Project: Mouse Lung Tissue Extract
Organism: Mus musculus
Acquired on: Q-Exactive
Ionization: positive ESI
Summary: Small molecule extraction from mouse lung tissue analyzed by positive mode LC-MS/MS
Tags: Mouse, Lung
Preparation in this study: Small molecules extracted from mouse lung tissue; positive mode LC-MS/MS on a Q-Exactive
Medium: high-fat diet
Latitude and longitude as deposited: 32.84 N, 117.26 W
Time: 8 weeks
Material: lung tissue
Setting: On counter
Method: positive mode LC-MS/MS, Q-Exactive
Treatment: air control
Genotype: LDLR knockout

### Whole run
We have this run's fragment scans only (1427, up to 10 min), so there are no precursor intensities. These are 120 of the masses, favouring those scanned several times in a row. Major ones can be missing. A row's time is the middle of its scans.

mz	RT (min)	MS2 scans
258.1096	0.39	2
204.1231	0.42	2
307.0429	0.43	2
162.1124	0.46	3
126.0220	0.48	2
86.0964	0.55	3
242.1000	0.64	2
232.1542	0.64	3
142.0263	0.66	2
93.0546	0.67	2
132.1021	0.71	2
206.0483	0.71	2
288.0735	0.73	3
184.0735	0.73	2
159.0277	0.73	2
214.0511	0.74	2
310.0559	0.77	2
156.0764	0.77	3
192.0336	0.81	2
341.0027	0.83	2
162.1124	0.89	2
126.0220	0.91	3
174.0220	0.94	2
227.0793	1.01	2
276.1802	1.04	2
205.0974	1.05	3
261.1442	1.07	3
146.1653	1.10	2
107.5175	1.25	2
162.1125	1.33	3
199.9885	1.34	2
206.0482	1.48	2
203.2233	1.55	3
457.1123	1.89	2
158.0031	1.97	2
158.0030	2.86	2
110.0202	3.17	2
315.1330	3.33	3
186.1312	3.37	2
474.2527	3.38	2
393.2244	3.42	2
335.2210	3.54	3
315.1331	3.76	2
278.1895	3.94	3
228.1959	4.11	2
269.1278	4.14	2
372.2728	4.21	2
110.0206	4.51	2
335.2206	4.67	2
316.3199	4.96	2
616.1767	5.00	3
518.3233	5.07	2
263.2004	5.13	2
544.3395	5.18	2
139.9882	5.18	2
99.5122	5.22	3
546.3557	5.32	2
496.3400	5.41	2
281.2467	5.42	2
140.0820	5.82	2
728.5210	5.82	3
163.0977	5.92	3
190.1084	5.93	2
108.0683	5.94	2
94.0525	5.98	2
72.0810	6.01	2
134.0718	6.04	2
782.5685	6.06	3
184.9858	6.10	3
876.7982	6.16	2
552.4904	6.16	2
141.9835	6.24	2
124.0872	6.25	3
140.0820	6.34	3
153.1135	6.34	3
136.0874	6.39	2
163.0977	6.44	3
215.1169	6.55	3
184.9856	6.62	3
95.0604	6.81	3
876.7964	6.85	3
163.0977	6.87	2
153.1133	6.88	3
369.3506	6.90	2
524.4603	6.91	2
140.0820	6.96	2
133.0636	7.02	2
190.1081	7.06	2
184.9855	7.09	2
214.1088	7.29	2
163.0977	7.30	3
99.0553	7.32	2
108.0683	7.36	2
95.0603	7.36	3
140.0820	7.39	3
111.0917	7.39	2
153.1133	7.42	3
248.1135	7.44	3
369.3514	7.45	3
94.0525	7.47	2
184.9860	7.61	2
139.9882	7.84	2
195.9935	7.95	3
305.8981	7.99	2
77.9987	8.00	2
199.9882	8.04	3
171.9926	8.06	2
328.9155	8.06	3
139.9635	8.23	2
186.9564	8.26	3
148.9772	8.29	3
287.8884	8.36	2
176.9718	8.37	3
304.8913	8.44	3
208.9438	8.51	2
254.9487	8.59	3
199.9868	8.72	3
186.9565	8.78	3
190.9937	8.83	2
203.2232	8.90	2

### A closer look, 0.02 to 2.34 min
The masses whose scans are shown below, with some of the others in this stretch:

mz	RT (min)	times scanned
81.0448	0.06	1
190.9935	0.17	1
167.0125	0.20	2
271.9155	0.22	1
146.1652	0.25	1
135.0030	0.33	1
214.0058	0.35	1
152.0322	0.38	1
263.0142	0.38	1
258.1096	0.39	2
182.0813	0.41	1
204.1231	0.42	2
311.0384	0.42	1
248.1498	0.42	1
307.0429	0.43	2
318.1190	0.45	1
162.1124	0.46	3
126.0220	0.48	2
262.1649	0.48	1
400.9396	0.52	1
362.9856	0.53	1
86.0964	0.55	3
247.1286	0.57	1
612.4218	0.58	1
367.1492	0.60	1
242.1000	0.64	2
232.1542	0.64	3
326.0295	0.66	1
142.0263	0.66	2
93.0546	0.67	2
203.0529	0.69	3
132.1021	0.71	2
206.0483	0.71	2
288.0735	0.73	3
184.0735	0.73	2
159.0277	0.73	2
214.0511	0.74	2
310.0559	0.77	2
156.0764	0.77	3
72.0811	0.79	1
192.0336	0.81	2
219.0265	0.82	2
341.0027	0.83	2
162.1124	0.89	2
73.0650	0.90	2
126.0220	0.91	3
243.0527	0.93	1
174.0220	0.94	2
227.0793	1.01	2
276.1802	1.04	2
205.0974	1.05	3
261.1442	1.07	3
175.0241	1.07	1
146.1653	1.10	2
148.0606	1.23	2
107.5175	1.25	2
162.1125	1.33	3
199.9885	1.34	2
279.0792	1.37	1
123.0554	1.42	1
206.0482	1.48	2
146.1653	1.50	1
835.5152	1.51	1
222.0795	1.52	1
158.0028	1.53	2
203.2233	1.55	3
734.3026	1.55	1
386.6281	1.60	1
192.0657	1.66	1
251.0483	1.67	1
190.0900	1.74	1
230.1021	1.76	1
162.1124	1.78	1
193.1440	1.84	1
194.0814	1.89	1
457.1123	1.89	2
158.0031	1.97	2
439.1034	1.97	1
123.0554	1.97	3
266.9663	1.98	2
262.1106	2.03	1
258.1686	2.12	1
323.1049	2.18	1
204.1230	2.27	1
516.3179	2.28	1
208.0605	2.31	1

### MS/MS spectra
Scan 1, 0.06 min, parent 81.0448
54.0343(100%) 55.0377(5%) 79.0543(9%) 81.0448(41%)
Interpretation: Ion C4H5N2+, likely [M+H]+ of C4H4N2; structure open. Confidence 0.75.
Annotated peaks:
- 54.0343 C3H4N+ (loss of HCN)
- 81.0448 precursor
Chance of each structure for C4H4N2 [M+H]+:
- Pyrazine, c1cnccn1 (0.28)
- Pyrimidine, c1cncnc1 (0.16)
- Pyridazine, c1ccnnc1 (0.05)
- none of these (0.51)

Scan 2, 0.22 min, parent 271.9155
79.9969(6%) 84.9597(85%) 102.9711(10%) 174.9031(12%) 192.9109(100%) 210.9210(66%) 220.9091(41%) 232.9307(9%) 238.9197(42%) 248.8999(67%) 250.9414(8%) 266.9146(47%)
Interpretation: Likely inorganic or metal-containing ion. Confidence 0.80.

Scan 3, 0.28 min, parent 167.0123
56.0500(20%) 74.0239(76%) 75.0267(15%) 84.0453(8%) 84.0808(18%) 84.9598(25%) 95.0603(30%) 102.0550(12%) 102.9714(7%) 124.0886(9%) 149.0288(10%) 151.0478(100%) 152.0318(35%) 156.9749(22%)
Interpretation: Likely inorganic or metal-containing ion. A better scan would help confirm this. Confidence 0.72.

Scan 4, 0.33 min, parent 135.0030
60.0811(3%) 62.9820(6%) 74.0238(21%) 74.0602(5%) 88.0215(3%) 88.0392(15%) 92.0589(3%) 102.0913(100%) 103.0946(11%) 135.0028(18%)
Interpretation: No formula scored well. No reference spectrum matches.

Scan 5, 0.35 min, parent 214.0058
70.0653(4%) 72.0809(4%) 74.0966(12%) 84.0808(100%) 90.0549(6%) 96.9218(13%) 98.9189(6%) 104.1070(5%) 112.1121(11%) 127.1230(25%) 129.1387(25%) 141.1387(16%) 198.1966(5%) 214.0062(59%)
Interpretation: No formula scored well. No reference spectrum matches.

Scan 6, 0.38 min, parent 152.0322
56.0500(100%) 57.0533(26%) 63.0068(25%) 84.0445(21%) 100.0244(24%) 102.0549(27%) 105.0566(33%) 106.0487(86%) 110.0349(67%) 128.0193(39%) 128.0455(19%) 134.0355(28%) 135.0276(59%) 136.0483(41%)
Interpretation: Tentative composition C5H7NNaO3+. Some main peaks are unassigned, so the spectrum may be mixed.

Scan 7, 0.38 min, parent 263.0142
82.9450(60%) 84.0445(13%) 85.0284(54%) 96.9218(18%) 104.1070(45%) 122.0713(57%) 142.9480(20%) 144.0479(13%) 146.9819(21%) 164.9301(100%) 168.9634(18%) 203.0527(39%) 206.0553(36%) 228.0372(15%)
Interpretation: No formula scored well. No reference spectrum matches.

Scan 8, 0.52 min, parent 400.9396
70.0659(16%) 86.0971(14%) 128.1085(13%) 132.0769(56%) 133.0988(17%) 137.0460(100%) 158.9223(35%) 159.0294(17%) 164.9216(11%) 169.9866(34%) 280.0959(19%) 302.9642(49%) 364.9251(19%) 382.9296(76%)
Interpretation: Precursor loses H2O to 382.9296, H3PO4 to 302.9642. Fragments with one fitting formula: 86.0971 C5H12N+, 70.0659 C4H8N+. No formula scored well. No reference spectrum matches.

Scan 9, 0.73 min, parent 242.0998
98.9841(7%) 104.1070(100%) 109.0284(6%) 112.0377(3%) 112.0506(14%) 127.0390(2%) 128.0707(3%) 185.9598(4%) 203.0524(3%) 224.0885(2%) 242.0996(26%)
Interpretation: Likely pantothenic acid, CC(C)(CO)C(O)C(=O)NCCC(=O)O (C9H17NO5, [M+Na]+). Confidence 0.84.
Annotated peaks:
- 104.1070 C5H14NO+
- 109.0284 C6H5O2+
- 242.0996 precursor
Chance of each structure for C9H17NO5 [M+Na]+:
- pantothenic acid, CC(C)(CO)C(O)C(=O)NCCC(=O)O (0.84)
- none of these (0.16)

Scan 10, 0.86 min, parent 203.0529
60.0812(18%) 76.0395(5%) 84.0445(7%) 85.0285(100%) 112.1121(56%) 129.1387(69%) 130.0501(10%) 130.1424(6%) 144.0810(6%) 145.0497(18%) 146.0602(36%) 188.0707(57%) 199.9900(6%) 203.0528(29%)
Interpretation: Tentative composition C6H12NaO6+. Some main peaks are unassigned, so the spectrum may be mixed.

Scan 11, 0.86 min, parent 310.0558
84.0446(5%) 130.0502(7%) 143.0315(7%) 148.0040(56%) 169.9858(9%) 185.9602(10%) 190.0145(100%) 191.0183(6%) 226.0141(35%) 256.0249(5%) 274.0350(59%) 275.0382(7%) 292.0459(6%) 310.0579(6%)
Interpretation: Ion C8H17NNaO8S+, likely [M+Na]+ of C8H17NO8S; structure open. Another ion of the same compound would help confirm this. Confidence 0.86.
Annotated peaks:
- 84.0446 C4H6NO+
- 130.0502 C5H8NO3+
- 143.0315 C4H8NaO4+
- 148.0040 C2H7NNaO3S+
- 190.0145 C4H9NNaO4S+
- 292.0459 C8H15NNaO7S+ (loss of H2O)
- 310.0579 precursor

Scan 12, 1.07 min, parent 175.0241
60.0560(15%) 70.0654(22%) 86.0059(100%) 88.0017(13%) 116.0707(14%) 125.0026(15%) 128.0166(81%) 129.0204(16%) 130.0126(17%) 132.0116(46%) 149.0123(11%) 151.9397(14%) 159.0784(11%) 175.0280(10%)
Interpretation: Tentative composition C6H8NO3S+. What was isolated is the M+1 isotope of that ion. Confidence 0.69.

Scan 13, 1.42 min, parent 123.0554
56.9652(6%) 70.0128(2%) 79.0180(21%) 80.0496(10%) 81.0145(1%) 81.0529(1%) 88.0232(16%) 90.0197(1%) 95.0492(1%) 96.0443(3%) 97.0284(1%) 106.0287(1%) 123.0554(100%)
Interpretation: Ion C6H7N2O+, likely [M+H]+ of C6H6N2O; structure open. Confidence 0.97. Class: Pyridines and derivatives.
Annotated peaks:
- 79.0180 C5H3O+ (loss of CH4N2)
- 80.0496 C5H6N+ (loss of HNCO)
- 96.0443 C5H6NO+ (loss of HCN)
- 106.0287 C6H4NO+ (loss of NH3)
- 123.0554 precursor
Chance of each structure for C6H6N2O [M+H]+:
- Nicotinamide, NC(=O)c1cccnc1 (0.42)
- none of these (0.58)

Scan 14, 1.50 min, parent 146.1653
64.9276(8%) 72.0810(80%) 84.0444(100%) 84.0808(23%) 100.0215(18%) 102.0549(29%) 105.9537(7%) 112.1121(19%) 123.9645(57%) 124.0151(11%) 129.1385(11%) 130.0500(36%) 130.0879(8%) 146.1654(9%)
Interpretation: Ion formula C7H20N3+; adduct and structure open. Some main peaks are unassigned, so the spectrum may be mixed.

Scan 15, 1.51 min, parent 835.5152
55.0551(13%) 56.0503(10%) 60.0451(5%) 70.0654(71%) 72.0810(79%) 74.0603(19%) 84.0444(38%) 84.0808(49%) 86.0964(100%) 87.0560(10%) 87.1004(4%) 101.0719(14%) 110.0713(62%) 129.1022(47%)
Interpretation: Fragments with one fitting formula: 101.0719 C4H9N2O+, 87.0560 C3H7N2O+, 86.0964 C5H12N+, 84.0808 C5H10N+, 84.0444 C4H6NO+, 74.0603 C3H8NO+, 72.0810 C4H10N+, 70.0654 C4H8N+, 56.0503 C3H6N+, 55.0551 C4H7+. No formula scored well. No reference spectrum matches.

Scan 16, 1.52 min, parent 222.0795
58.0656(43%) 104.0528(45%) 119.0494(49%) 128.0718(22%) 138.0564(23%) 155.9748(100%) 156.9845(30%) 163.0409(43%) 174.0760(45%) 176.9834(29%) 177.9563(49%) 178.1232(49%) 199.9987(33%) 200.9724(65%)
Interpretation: Ion C8H16NO4S+, likely [M+H]+ of C8H15NO4S; structure open.

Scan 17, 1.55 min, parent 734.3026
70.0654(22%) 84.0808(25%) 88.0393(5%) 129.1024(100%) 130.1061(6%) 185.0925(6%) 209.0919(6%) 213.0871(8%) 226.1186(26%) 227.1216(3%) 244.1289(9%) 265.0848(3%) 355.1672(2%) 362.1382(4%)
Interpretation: Ion formula C29H48N7O13S+; adduct and structure open. Confidence 0.95. Class: Polypeptides.
Annotated peaks:
- 70.0654 C4H8N+
- 84.0808 C5H10N+
- 88.0393 C3H6NO2+
- 129.1024 C6H13N2O+
- 185.0925 C8H13N2O3+
- 209.0919 C10H13N2O3+
- 226.1186 C10H16N3O3+

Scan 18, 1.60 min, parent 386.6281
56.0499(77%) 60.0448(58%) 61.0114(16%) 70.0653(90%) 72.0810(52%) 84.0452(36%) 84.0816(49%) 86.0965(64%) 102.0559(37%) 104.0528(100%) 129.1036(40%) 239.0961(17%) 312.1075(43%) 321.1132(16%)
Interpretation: Fragments with one fitting formula: 102.0559 C4H8NO2+, 86.0965 C5H12N+, 84.0816 C5H10N+, 84.0452 C4H6NO+, 72.0810 C4H10N+, 70.0653 C4H8N+, 60.0448 C2H6NO+, 56.0499 C3H6N+. No formula scored well. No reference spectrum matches.

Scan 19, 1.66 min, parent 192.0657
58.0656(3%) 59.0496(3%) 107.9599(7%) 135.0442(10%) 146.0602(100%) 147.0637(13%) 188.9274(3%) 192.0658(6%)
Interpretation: Ion C10H10NO3+, likely [M+H]+ of C10H9NO3; structure open. Confidence 0.96.
Annotated peaks:
- 135.0442 C8H7O2+ (loss of C2H3NO)
- 146.0602 C9H8NO+ (loss of CH2O2)
- 192.0658 precursor
Chance of each structure for C10H9NO3 [M+H]+:
- (2-oxo-2,3-dihydro-1H-indol-3-yl)acetic acid, O=C(O)CC1C(O)=Nc2ccccc21 (0.22)
- 3-oxo-2,4-dihydro-1H-quinoline-2-carboxylic acid, O=C(O)C1Nc2ccccc2CC1=O (0.06)
- 2-oxo-1,2,3,4-tetrahydroquinoline-4-carboxylic acid, O=C(O)C1CC(O)=Nc2ccccc21 (0.03)
- 5-hydroxyindole-3-acetic acid, O=C(O)Cc1c[nH]c2ccc(O)cc12 (0.03)
- none of these (0.66)

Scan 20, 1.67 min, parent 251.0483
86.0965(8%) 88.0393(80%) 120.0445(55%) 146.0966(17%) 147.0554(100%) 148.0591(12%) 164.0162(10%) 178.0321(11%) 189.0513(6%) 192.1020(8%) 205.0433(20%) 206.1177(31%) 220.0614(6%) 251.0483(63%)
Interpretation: Ion C11H11N2O3S+, likely [M+H]+ of C11H10N2O3S; structure open. Confidence 0.90.
Annotated peaks:
- 88.0393 C3H6NO2+
- 120.0445 C7H6NO+
- 147.0554 C8H7N2O+
- 164.0162 C8H6NOS+ (loss of C3H5NO2)
- 178.0321 C9H8NOS+ (loss of C2H3NO2)
- 205.0433 C10H9N2OS+ (loss of CH2O2)
- 251.0483 precursor

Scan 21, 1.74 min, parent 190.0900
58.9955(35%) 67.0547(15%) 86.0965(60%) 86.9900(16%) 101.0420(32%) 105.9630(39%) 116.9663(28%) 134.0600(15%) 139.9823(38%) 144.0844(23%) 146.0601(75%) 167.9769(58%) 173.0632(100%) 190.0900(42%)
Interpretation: Ion C8H16NO2S+, likely [M+H]+ of C8H15NO2S; structure open. Confidence 0.99.
Annotated peaks:
- 58.9955 C2H3S+
- 67.0547 C5H7+
- 86.0965 C5H12N+
- 86.9900 C3H3OS+
- 101.0420 C5H9S+ (loss of C3H7NO2)
- 144.0844 C7H14NS+ (loss of CH2O2)
- 173.0632 C8H13O2S+ (loss of NH3)
- 190.0900 precursor
Chance of each structure for C8H15NO2S [M+H]+:
- 2-(2-methylpropyl)-1,3-thiazolidine-4-carboxylic acid, CC(C)CC1NC(C(=O)O)CS1 (0.45)
- 2-butyl-1,3-thiazolidine-4-carboxylic acid, CCCCC1NC(C(=O)O)CS1 (0.06)
- none of these (0.49)

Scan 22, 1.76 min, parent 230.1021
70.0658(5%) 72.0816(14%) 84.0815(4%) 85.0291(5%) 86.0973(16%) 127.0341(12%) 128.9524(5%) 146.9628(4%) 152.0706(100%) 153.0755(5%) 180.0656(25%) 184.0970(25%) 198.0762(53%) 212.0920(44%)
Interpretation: Ion C10H16NO5+, likely [M+H]+ of C10H15NO5; structure open. Confidence 0.98.
Annotated peaks:
- 70.0658 C4H8N+
- 72.0816 C4H10N+
- 84.0815 C5H10N+
- 85.0291 C4H5O2+
- 86.0973 C5H12N+
- 152.0706 C8H10NO2+ (loss of C2H6O3)
- 180.0656 C9H10NO3+
- 184.0970 C9H14NO3+ (loss of CH2O2)
- 198.0762 C9H12NO4+ (loss of CH4O)
- 212.0920 C10H14NO4+ (loss of H2O)

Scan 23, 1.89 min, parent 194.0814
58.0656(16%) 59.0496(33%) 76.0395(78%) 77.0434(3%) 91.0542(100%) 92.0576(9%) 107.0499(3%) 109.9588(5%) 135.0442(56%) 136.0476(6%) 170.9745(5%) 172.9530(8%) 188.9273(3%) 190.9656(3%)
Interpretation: Phenylacetylglycine, O=C(O)CNC(=O)Cc1ccccc1; C10H11NO3, [M+H]+. No standard was run. Confidence 0.90.
Annotated peaks:
- 58.0656 C3H8N+
- 59.0496 C3H7O+
- 76.0395 C2H6NO2+
- 91.0542 C7H7+ benzyl/tropylium
- 135.0442 C8H7O2+ (loss of C2H5NO)
Chance of each structure for C10H11NO3 [M+H]+:
- Phenylacetylglycine, O=C(O)CNC(=O)Cc1ccccc1 (0.90)
- none of these (0.10)

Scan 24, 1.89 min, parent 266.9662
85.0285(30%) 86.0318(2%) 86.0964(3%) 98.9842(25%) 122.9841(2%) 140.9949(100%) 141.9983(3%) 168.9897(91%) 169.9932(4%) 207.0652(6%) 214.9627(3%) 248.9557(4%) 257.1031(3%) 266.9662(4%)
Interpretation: Ion C3H9O10P2+, likely [M+H]+ of C3H8O10P2; structure open. Confidence 0.93.
Annotated peaks:
- 98.9842 H4O4P+
- 140.9949 C2H6O5P+
- 168.9897 C3H6O6P+ (loss of H3PO4)
- 248.9557 C3H7O9P2+ (loss of H2O)
- 266.9662 precursor
Chance of each structure for C3H8O10P2 [M+H]+:
- 1,3-Bisphosphoglyceric acid, O=C(OP(=O)(O)O)C(O)COP(=O)(O)O (0.50)
- 2,3-Bisphosphoglyceric acid, O=C(O)C(COP(=O)(O)O)OP(=O)(O)O (0.23)
- phosphono 3-hydroxy-2-phosphonooxypropanoate, O=C(OP(=O)(O)O)C(CO)OP(=O)(O)O (0.08)
- none of these (0.19)

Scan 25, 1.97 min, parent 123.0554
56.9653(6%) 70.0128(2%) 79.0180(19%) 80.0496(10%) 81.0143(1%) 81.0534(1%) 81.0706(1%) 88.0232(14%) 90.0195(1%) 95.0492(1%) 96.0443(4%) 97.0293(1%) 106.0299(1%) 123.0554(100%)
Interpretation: Ion C6H7N2O+, likely [M+H]+ of C6H6N2O; structure open. Confidence 0.96.
Annotated peaks:
- 79.0180 C5H3O+ (loss of CH4N2)
- 80.0496 C5H6N+ (loss of HNCO)
- 96.0443 C5H6NO+ (loss of HCN)
- 123.0554 precursor
Chance of each structure for C6H6N2O [M+H]+:
- Nicotinamide, NC(=O)c1cccnc1 (0.42)
- none of these (0.58)

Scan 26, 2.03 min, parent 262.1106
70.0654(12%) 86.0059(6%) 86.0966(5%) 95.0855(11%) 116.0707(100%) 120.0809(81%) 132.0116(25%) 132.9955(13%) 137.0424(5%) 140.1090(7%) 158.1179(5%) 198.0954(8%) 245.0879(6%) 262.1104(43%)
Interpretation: Ion C11H20NO4S+, likely [M+H]+ of C11H19NO4S; structure open. Confidence 0.92. Class: Carboxylic acids and derivatives.
Annotated peaks:
- 70.0654 C4H8N+
- 86.0059 C3H4NS+
- 86.0966 C5H12N+
- 95.0855 C7H11+
- 116.0707 C5H10NO2+
- 120.0809 C8H10N+
- 132.0116 C4H6NO2S+
- 132.9955 C4H5O3S+
- 137.0424 C8H9S+
- 158.1179 C8H16NO2+
- 198.0954 C10H16NOS+ (loss of CH2O2 + H2O)
- 262.1104 precursor
Chance of each structure for C11H19NO4S [M+H]+:
- O=C(O)CCCCCCC1NC(C(=O)O)CS1 (in silico) (0.15)
- none of these (0.85)

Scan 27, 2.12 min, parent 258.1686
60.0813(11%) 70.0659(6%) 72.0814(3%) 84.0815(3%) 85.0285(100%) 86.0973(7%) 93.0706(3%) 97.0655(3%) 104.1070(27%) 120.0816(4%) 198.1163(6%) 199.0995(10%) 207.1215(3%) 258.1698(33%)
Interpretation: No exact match. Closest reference: CAR 5:0 ([M]+ 246.1700), shifted by +12.0000 (+C). That gives C13H24NO4+. The link is tentative.
Annotated peaks:
- 60.0813 C3H10N+
- 70.0659 C4H8N+
- 72.0814 C4H10N+
- 84.0815 C5H10N+
- 85.0285 C4H5O2+
- 97.0655 C6H9O+
- 258.1698 precursor

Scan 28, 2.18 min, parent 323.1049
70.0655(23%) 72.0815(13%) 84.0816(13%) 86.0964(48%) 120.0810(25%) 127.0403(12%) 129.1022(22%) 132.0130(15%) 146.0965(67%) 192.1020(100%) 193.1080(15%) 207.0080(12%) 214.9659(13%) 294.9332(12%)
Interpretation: Fragments with one fitting formula: 146.0965 C10H12N+, 120.0810 C8H10N+, 86.0964 C5H12N+, 84.0816 C5H10N+, 72.0815 C4H10N+, 70.0655 C4H8N+. No formula scored well. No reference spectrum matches.

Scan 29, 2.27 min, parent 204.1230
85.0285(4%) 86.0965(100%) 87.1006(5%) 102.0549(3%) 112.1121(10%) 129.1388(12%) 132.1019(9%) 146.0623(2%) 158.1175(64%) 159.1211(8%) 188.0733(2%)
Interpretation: Ion formula C9H18NO4+; adduct and structure open. Confidence 1.00.
Annotated peaks:
- 86.0965 C5H12N+
- 112.1121 C7H14N+ (loss of C2H4O4)
- 132.1019 C6H14NO2+ (loss of C3H4O2)
- 158.1175 C8H16NO2+ (loss of CH2O2)

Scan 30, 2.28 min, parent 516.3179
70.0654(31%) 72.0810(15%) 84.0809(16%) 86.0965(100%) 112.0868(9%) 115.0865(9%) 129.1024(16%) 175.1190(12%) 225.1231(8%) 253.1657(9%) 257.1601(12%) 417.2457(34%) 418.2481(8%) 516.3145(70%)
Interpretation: Ion C22H42N7O7+, likely [M+H]+ of C22H41N7O7; structure open. Confidence 0.83.
Annotated peaks:
- 70.0654 C4H8N+
- 72.0810 C4H10N+
- 84.0809 C5H10N+
- 86.0965 C5H12N+
- 112.0868 C5H10N3+
- 115.0865 C5H11N2O+
- 129.1024 C6H13N2O+
- 175.1190 C6H15N4O2+
- 225.1231 C11H17N2O3+
- 257.1601 C11H21N4O3+
- 417.2457 C17H33N6O6+ (loss of C5H9NO)
- 516.3145 precursor

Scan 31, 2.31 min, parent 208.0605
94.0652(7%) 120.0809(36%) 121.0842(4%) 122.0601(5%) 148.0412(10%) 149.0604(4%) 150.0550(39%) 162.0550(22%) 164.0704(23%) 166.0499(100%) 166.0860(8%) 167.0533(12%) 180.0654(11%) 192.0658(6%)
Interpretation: Ion formula C10H10NO4+; adduct and structure open. Confidence 0.99.
Annotated peaks:
- 94.0652 C6H8N+
- 120.0809 C8H10N+ (loss of C2O4)
- 122.0601 C7H8NO+ (loss of C3H2O3)
- 149.0604 C9H9O2+ (loss of CHNO2)
- 150.0550 C8H8NO2+ (loss of C2H2O2)
- 162.0550 C9H8NO2+ (loss of CH2O2)
- 164.0704 C9H10NO2+ (loss of CO2)
- 166.0499 C8H8NO3+ (loss of C2H2O)
- 180.0654 C9H10NO3+ (loss of CO)

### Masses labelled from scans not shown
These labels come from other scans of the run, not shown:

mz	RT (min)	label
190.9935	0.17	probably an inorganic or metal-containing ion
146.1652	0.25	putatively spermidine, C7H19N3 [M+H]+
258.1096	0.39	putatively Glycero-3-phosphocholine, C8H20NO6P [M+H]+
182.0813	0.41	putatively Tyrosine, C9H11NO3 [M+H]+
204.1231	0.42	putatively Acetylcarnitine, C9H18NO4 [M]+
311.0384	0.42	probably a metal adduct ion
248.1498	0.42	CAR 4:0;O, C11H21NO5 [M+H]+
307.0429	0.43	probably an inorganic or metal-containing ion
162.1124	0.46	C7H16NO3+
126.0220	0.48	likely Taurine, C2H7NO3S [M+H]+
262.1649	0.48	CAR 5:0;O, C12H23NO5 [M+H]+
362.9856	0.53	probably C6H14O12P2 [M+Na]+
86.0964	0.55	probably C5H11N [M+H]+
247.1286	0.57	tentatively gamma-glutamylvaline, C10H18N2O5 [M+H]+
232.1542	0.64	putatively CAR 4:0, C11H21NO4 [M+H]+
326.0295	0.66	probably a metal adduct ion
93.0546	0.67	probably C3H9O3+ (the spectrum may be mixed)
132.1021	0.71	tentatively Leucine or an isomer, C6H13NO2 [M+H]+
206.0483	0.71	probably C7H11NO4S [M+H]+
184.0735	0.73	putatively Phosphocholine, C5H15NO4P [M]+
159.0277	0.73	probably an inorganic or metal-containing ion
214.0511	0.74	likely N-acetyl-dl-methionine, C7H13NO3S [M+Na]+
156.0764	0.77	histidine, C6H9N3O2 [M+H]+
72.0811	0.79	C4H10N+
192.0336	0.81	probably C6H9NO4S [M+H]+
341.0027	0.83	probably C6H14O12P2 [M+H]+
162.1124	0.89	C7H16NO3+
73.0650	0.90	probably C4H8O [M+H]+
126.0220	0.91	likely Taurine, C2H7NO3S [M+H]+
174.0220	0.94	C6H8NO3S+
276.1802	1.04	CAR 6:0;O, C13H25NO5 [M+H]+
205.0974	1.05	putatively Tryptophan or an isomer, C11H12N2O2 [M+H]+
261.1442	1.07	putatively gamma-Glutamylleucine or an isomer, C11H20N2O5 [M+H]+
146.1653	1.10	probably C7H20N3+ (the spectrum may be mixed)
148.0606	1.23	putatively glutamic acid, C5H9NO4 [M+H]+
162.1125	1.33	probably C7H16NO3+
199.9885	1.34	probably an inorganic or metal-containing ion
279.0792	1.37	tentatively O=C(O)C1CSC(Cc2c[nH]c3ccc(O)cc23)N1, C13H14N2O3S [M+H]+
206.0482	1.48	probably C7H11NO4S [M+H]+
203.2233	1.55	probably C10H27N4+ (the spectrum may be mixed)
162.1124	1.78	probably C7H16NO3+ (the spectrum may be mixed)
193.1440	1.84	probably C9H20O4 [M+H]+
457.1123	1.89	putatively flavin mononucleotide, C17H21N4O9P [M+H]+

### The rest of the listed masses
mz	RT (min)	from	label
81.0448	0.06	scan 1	probably C4H4N2 [M+H]+
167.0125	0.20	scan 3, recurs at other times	probably an inorganic or metal-containing ion (perhaps background, or a peak's tail)
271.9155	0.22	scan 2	probably an inorganic or metal-containing ion
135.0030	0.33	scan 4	unlabelled
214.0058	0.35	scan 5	unlabelled
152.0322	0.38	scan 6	tentatively C5H7NNaO3+ (the spectrum may be mixed)
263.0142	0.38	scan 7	unlabelled
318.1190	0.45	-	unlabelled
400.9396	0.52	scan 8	unlabelled
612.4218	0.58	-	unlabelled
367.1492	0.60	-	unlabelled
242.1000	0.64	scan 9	likely pantothenic acid, C9H17NO5 [M+Na]+
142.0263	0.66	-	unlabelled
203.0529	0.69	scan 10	tentatively C6H12NaO6+ (the spectrum may be mixed)
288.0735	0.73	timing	probably [M+H]+ of the molecule that gives 310.0559 (C8H17NO8S)
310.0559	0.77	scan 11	probably C8H17NO8S [M+Na]+
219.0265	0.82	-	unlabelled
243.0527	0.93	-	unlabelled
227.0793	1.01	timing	probably [M+Na]+ of the molecule that gives 205.0974 (putatively Tryptophan or an isomer)
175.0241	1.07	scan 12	perhaps an isotope peak of C6H8NO3S+
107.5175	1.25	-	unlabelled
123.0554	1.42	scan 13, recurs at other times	probably C6H6N2O [M+H]+ (perhaps background, or a peak's tail)
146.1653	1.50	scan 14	probably C7H20N3+ (the spectrum may be mixed)
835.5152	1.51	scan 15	unlabelled
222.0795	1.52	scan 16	probably C8H15NO4S [M+H]+
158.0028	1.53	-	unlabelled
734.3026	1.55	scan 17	C29H48N7O13S+
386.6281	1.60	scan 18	unlabelled
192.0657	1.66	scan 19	probably C10H9NO3 [M+H]+
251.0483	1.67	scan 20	probably C11H10N2O3S [M+H]+
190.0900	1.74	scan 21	probably C8H15NO2S [M+H]+
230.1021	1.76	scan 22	probably C10H15NO5 [M+H]+
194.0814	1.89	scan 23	Phenylacetylglycine, C10H11NO3 [M+H]+
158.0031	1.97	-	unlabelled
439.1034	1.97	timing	probably [M+H-H2O]+ of the molecule that gives 457.1123 (putatively flavin mononucleotide)
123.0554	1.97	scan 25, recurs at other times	probably C6H6N2O [M+H]+ (perhaps background, or a peak's tail)
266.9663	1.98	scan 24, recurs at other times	probably C3H8O10P2 [M+H]+ (perhaps background, or a peak's tail)
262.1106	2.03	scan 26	probably C11H19NO4S [M+H]+
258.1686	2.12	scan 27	C13H24NO4+
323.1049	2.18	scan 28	unlabelled
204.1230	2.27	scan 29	C9H18NO4+
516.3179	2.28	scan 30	probably C22H41N7O7 [M+H]+
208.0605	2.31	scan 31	C10H10NO4+

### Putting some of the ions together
- At 0.77 min, 2 masses probably come from one molecule, C8H17NO8S: 310.0559 [M+Na]+ and 288.0735 [M+H]+.
- At 1.05 min, 2 masses probably come from one molecule, putatively Tryptophan or an isomer (C11H12N2O2): 205.0974 [M+H]+ and 227.0793 [M+Na]+.
- At 1.89 min, 2 masses probably come from one molecule, putatively flavin mononucleotide (C17H21N4O9P): 457.1123 [M+H]+ and 439.1034 [M+H-H2O]+.